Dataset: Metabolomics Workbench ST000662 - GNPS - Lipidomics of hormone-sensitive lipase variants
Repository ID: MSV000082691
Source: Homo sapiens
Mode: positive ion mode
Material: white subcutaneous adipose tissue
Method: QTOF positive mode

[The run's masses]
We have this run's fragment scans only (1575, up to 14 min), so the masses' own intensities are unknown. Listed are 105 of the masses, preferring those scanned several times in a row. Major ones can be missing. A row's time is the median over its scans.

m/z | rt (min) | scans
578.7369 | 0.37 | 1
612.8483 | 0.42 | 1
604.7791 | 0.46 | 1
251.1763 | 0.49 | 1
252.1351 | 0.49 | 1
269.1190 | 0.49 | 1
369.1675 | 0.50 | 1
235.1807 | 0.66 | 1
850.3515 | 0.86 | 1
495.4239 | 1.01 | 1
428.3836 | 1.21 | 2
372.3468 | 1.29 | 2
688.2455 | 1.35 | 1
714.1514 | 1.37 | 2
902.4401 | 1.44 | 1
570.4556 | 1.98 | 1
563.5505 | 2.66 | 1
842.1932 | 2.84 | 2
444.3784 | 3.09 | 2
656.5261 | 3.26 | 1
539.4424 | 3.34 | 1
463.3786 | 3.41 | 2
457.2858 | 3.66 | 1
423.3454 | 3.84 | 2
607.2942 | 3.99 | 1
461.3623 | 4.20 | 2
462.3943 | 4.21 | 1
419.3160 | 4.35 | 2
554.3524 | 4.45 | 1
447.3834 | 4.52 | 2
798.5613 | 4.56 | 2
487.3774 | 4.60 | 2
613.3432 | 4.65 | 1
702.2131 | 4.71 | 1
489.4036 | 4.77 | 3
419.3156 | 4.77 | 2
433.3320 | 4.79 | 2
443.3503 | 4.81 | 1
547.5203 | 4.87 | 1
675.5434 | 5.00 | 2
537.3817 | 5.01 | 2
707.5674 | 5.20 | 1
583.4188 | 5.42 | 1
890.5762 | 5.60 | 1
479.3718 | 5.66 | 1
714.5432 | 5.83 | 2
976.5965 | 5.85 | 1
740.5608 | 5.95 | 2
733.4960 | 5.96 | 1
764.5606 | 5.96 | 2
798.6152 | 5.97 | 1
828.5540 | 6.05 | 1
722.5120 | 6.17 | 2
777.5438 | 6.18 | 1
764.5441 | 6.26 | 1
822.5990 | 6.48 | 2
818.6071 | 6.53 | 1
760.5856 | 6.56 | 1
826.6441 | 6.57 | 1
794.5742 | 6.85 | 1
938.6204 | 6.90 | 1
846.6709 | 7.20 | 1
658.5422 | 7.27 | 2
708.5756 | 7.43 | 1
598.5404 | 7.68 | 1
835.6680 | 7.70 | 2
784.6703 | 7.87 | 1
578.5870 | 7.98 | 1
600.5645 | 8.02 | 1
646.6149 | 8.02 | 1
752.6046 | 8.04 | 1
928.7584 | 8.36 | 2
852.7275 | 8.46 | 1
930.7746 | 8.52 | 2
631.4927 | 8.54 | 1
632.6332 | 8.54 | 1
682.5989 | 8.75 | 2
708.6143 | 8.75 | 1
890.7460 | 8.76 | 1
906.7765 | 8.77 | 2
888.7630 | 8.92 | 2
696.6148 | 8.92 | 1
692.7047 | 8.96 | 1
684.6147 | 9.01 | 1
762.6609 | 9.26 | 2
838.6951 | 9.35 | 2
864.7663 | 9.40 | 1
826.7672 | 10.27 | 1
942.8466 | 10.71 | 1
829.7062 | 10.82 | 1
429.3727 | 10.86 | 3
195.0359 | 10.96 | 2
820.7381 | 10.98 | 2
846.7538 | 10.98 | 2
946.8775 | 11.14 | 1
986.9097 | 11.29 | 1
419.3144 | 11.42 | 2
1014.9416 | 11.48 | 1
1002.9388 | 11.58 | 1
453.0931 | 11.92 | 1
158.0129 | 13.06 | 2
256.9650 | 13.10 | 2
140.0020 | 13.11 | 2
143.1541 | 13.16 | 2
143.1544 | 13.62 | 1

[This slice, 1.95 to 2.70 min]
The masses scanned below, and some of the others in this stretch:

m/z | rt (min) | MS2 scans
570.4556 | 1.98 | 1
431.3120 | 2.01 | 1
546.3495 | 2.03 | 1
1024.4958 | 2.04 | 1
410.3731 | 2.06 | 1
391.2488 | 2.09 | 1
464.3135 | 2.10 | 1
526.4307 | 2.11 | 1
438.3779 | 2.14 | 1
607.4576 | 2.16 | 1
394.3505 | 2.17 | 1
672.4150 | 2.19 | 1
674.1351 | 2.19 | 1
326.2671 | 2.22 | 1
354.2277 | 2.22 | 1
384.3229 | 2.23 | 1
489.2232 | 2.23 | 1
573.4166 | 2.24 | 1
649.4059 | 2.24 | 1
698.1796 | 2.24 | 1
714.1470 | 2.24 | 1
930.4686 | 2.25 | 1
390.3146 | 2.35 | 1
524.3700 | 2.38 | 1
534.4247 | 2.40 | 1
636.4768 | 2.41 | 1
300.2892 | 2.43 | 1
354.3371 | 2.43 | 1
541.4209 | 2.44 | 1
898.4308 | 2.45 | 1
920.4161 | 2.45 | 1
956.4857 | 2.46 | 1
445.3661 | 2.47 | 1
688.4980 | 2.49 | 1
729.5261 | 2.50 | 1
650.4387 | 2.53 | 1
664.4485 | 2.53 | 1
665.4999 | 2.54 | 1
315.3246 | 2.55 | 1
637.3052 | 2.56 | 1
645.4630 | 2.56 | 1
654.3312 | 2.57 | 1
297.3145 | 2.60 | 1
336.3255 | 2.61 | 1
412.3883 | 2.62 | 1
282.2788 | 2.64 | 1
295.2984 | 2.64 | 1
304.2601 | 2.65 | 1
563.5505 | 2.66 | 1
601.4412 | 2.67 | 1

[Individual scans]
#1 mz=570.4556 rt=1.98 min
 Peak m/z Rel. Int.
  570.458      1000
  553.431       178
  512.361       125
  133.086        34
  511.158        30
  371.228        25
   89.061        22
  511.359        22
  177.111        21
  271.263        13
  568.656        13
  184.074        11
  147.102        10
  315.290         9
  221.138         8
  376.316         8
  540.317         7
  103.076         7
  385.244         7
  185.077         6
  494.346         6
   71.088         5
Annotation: C29H64NO9+; most likely C29H60O9 as [M+NH4]+. No structure assigned. Confidence 0.94. Likely class: Organooxygen compounds.
Ranked candidates for C29H60O9 [M+NH4]+: CCCCCCCCCCCCCOCCOCCOCCOCCOCCOCCOCCOCCO: 0.38; CC(C)CCCCCCCCCCOCCOCCOCCOCCOCCOCCOCCOCCO: 0.06; CCC(C)CCCCCCCCCOCCOCCOCCOCCOCCOCCOCCOCCO (in silico): 0.03; none of these: 0.53
Fragment ions: m/z 133.086 C6H13O3+; m/z 147.102 C7H15O3+; m/z 177.111 C8H17O4+; m/z 221.138 C10H21O5+; m/z 271.263 C17H35O2+; m/z 371.228 C16H35O9+; m/z 553.431 C29H61O9+ loss of NH3; m/z 570.458 precursor

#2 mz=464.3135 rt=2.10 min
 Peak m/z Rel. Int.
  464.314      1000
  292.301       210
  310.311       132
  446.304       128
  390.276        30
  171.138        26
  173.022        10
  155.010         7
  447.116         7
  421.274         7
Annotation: [M+H]+ of LPE O-18:2, C23H46NO6P. Confidence 0.95.
Fragment ions: m/z 171.138 C10H19O2+; m/z 173.022 C3H10O6P+; m/z 292.301 C20H38N+; m/z 310.311 C20H40NO+; m/z 390.276 C20H41NO4P+ loss of C3H6O2; m/z 446.304 C23H45NO5P+ loss of H2O; m/z 464.314 precursor

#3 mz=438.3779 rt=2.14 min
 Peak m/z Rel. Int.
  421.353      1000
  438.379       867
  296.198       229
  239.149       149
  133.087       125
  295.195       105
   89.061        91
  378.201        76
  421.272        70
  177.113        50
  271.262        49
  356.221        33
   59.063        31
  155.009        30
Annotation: C23H52NO6+; most likely C23H48O6 as [M+NH4]+. No structure assigned. Confidence 0.97. Likely class: Organooxygen compounds.
Fragment ions: m/z 239.149 C10H23O6+; m/z 421.353 C23H49O6+ loss of NH3; m/z 438.379 precursor

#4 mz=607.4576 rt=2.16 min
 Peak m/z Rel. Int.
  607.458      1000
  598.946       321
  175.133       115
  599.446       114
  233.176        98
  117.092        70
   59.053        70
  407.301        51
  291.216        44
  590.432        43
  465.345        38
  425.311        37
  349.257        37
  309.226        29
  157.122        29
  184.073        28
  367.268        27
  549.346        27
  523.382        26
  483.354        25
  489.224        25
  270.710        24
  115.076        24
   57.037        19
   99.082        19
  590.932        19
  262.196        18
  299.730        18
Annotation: Losses from the precursor: NH3 to 590.432. Low-mass fragments fit 117.092 C6H13O2+, 115.076 C6H11O2+.

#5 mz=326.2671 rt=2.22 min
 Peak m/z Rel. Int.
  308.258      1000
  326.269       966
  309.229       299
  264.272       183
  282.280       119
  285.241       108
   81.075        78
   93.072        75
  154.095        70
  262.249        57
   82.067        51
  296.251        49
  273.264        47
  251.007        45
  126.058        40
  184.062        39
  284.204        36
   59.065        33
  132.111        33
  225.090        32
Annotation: Best ion formula, uncertain: C19H36NO3+. A better scan would help confirm this. Confidence 0.75.
Fragment ions: m/z 282.280 C18H36NO+ loss of CO2; m/z 308.258 C19H34NO2+ loss of H2O; m/z 326.269 precursor

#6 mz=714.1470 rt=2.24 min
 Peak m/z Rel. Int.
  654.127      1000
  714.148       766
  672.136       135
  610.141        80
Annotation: Losses from the precursor: C2H2O to 672.136, C2H4O2 to 654.127.

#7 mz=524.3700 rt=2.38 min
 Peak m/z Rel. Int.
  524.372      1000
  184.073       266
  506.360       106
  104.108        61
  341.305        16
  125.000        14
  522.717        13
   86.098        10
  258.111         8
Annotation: lysophosphatidylcholine; LPC 18:0; C26H54NO7P; [M+H]+.
Fragment ions: m/z 104.108 C5H14NO+; m/z 125.000 C2H6O4P+; m/z 184.073 C5H15NO4P+; m/z 341.305 C21H41O3+; m/z 506.360 C26H53NO6P+ loss of H2O; m/z 524.372 precursor

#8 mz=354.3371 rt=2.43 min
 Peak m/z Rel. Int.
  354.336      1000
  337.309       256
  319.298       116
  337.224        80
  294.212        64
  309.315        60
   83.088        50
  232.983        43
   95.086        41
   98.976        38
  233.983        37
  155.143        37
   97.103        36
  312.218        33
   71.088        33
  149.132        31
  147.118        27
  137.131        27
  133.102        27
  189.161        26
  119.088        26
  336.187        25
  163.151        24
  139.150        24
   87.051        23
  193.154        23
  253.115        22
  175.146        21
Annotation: Composition C22H44NO2+; not identified further. Confidence 0.97.
Fragment ions: m/z 95.086 C7H11+; m/z 147.118 C11H15+; m/z 149.132 C11H17+; m/z 155.143 C10H19O+; m/z 309.315 C21H41O+ loss of CH3NO; m/z 319.298 C22H39O+ loss of H2O + NH3; m/z 337.309 C22H41O2+ loss of NH3; m/z 354.336 precursor

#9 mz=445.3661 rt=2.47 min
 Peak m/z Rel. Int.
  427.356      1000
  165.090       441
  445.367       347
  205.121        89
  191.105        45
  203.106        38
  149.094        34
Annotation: Composition C29H49O3+; not identified further. Confidence 1.00. Likely class: Prenol lipids.
Ranked candidates for C29H48O3 [M+H]+: Cc1c(C)c2c(c(C)c1O)CCC(C)(CCCC(C)CCCC(C)CCCC(C)C=O)O2 (in silico): 0.09; CC(C)=CCCC(C)CCCC(C)CCCC(C)(O)CCC1=C(C)C(=O)C(C)=C(C)C1=O: 0.03; none of these: 0.88
Fragment ions: m/z 165.090 C10H13O2+; m/z 205.121 C13H17O2+; m/z 427.356 C29H47O2+ loss of H2O; m/z 445.367 precursor

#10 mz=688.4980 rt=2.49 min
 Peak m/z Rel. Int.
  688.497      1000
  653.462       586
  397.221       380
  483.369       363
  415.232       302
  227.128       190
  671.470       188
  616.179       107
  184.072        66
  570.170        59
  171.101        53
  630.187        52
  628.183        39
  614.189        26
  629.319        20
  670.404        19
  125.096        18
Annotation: Best ion formula, uncertain: C37H70NO10+.
Fragment ions: m/z 171.101 C9H15O3+; m/z 227.128 C12H19O4+; m/z 415.232 C21H35O8+; m/z 483.369 C28H51O6+; m/z 653.462 C37H65O9+ loss of H2O + NH3; m/z 671.470 C37H67O10+ loss of NH3; m/z 688.497 precursor

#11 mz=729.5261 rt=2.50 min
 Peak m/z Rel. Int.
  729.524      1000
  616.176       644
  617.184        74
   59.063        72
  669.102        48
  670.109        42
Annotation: Composition C39H73N2O10+; not identified further. This ion alone may not settle the call.

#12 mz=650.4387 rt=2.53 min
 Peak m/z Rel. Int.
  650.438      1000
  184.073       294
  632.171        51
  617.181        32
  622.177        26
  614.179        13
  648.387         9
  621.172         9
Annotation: Likely the lipid PC 25:1;O (C33H64NO9P, [M+H]+). Confidence 0.81.
Fragment ions: m/z 184.073 C5H15NO4P+; m/z 650.438 precursor

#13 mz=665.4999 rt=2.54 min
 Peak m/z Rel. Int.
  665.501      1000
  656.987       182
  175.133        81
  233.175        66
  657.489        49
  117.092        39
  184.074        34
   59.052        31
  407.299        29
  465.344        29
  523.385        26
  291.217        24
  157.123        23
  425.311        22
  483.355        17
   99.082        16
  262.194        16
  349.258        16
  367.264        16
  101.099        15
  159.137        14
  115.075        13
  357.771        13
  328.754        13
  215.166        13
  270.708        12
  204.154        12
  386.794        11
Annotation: Low-mass fragments fit 157.123 C9H17O2+, 117.092 C6H13O2+.

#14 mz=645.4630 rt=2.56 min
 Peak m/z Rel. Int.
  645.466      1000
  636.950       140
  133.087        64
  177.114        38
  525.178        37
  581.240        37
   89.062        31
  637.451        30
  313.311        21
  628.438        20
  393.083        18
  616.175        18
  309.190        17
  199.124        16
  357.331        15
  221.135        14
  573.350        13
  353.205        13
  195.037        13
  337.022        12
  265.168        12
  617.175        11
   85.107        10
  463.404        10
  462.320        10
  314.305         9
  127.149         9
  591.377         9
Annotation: Losses from the precursor: NH3 to 628.438. Low-mass fragments fit 133.087 C6H13O3+, 127.149 C9H19+. Possible markers: 133.087 (polyethylene glycol unit).

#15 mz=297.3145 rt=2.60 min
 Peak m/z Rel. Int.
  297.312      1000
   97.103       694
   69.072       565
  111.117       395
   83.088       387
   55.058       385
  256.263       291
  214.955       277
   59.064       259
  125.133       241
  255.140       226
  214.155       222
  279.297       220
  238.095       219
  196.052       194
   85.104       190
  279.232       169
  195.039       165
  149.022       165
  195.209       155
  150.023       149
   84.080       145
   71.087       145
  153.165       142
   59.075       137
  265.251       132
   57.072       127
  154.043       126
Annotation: Low-mass fragments fit 153.165 C11H21+, 125.133 C9H17+, 111.117 C8H15+, 84.080 C5H10N+. Possible markers: 84.080 (lysine or pipecolate immonium).

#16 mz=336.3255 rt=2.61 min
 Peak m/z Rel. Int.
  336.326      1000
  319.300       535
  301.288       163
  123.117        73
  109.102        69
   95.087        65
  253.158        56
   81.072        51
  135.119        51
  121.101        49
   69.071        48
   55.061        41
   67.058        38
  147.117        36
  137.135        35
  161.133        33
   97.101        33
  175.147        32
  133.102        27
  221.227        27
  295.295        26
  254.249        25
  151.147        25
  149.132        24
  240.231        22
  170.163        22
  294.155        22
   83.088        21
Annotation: Composition C22H42NO+; not identified further. Confidence 1.00.
Fragment ions: m/z 97.101 C7H13+; m/z 109.102 C8H13+; m/z 121.101 C9H13+; m/z 123.117 C9H15+; m/z 133.102 C10H13+; m/z 147.117 C11H15+; m/z 149.132 C11H17+; m/z 161.133 C12H17+; m/z 221.227 C16H29+; m/z 254.249 C16H32NO+ loss of C6H10; m/z 301.288 C22H37+ loss of H2O + NH3; m/z 319.300 C22H39O+ loss of NH3; m/z 336.326 precursor

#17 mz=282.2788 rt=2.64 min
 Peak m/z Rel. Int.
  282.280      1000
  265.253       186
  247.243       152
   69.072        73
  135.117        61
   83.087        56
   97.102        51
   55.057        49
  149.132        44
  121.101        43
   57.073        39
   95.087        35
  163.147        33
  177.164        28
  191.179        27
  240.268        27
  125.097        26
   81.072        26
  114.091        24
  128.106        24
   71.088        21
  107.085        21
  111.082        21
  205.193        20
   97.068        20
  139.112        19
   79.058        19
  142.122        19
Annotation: C18H36NO+; most likely C18H35NO as [M+H]+. No structure assigned. Confidence 0.90. Likely class: Fatty Acyls.
Fragment ions: m/z 97.102 C7H13+; m/z 107.085 C8H11+; m/z 114.091 C6H12NO+; m/z 121.101 C9H13+; m/z 125.097 C8H13O+; m/z 128.106 C7H14NO+; m/z 135.117 C10H15+; m/z 139.112 C9H15O+; m/z 149.132 C11H17+; m/z 240.268 C16H34N+ loss of C2H2O; m/z 247.243 C18H31+ loss of H2O + NH3; m/z 265.253 C18H33O+ loss of NH3; m/z 282.280 precursor

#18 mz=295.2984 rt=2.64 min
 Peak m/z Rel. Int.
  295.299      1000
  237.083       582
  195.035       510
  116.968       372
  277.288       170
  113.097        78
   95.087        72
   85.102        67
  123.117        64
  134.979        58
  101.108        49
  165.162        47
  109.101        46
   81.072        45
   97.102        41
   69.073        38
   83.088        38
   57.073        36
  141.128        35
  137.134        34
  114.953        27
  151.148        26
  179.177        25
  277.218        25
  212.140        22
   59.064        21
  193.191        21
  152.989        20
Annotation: Losses from the precursor: H2O to 277.288. Low-mass fragments fit 123.117 C9H15+, 109.101 C8H13+, 85.102 C6H13+.

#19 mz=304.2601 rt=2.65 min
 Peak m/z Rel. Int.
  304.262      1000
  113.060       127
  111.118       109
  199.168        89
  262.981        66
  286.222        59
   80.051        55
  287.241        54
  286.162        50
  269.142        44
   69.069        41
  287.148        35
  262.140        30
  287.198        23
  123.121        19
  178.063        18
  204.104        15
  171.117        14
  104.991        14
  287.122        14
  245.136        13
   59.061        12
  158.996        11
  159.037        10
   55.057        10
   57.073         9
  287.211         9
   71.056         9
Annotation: Elutes with scan 17, and the two masses fit one molecule, C18H35NO, as [M+H]+ there and [M+Na]+ here. The ion is then C18H35NNaO+.

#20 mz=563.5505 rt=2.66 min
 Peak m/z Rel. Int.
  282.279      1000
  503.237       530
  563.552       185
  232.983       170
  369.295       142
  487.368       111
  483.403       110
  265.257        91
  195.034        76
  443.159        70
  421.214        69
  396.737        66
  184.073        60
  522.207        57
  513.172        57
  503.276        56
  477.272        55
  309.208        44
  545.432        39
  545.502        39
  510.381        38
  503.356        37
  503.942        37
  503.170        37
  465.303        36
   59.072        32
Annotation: Comes out with scan 17, and the two masses fit one molecule, C18H35NO, as [M+H]+ there and [2M+H]+ here. The ion is then C36H71N2O2+.

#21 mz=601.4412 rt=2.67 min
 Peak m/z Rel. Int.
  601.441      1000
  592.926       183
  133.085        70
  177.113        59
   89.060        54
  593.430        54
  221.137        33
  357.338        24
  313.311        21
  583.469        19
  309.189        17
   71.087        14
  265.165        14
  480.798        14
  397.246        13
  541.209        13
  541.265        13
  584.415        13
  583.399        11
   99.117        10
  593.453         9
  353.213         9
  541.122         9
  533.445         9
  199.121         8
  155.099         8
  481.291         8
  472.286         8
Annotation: Low-mass fragments fit 99.117 C7H15+, 89.060 C4H9O2+. Possible markers: 89.060 (polyethylene glycol unit).

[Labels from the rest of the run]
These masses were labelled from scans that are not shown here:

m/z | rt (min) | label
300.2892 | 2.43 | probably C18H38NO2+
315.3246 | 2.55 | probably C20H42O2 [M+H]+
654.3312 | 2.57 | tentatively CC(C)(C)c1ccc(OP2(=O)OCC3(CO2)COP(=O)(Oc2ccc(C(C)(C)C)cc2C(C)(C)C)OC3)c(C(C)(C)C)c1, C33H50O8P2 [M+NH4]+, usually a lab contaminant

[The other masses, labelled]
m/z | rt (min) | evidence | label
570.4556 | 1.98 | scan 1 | probably C29H60O9 [M+NH4]+
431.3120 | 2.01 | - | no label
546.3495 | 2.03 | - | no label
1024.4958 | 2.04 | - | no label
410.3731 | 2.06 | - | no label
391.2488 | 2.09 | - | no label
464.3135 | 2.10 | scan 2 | LPE O-18:2, C23H46NO6P [M+H]+
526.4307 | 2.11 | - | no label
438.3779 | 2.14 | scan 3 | probably C23H48O6 [M+NH4]+
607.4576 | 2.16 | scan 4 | no label
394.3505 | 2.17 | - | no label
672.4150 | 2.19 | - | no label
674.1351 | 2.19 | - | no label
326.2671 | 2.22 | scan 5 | tentatively C19H36NO3+
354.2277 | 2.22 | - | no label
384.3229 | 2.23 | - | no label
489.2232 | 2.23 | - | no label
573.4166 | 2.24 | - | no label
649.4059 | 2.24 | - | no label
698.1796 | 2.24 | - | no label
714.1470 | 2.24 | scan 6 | no label
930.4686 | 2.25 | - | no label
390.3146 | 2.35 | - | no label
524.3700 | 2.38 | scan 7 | LPC 18:0, C26H54NO7P [M+H]+
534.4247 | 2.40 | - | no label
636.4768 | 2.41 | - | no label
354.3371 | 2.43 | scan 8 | C22H44NO2+
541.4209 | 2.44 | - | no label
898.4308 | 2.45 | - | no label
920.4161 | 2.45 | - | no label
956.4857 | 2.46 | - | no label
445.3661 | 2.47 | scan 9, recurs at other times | C29H49O3+ (perhaps background, or a peak's tail)
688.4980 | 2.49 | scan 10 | tentatively C37H70NO10+
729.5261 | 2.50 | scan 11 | probably C39H73N2O10+
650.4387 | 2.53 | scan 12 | likely PC 25:1;O, C33H64NO9P [M+H]+
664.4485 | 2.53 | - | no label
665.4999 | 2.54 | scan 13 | no label
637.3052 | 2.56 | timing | probably [M+H]+ of the molecule that gives 654.3312 (C33H50O8P2), usually a lab contaminant
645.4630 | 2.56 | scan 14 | no label
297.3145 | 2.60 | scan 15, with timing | probably [M+H-H2O]+ of the molecule that gives 315.3246 (C20H42O2)
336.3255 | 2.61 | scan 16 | C22H42NO+
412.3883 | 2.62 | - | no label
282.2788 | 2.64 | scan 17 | probably C18H35NO [M+H]+
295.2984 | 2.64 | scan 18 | no label
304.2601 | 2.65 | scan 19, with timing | probably [M+Na]+ of the molecule that gives 282.2788 (C18H35NO)
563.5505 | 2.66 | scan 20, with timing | probably [2M+H]+ of the molecule that gives 282.2788 (C18H35NO)
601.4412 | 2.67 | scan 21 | no label

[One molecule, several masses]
- At 2.55 min, 2 masses probably come from one molecule, C20H42O2: 315.3246 [M+H]+ and 297.3145 [M+H-H2O]+.
- At 2.57 min, 2 masses probably come from one molecule, tentatively CC(C)(C)c1ccc(OP2(=O)OCC3(CO2)COP(=O)(Oc2ccc(C(C)(C)C)cc2C(C)(C)C)OC3)c(C(C)(C)C)c1 (C33H50O8P2), usually a lab contaminant: 654.3312 [M+NH4]+ and 637.3052 [M+H]+.
- At 2.64 min, 3 masses probably come from one molecule, C18H35NO: 282.2788 [M+H]+, 304.2601 [M+Na]+ and 563.5505 [2M+H]+.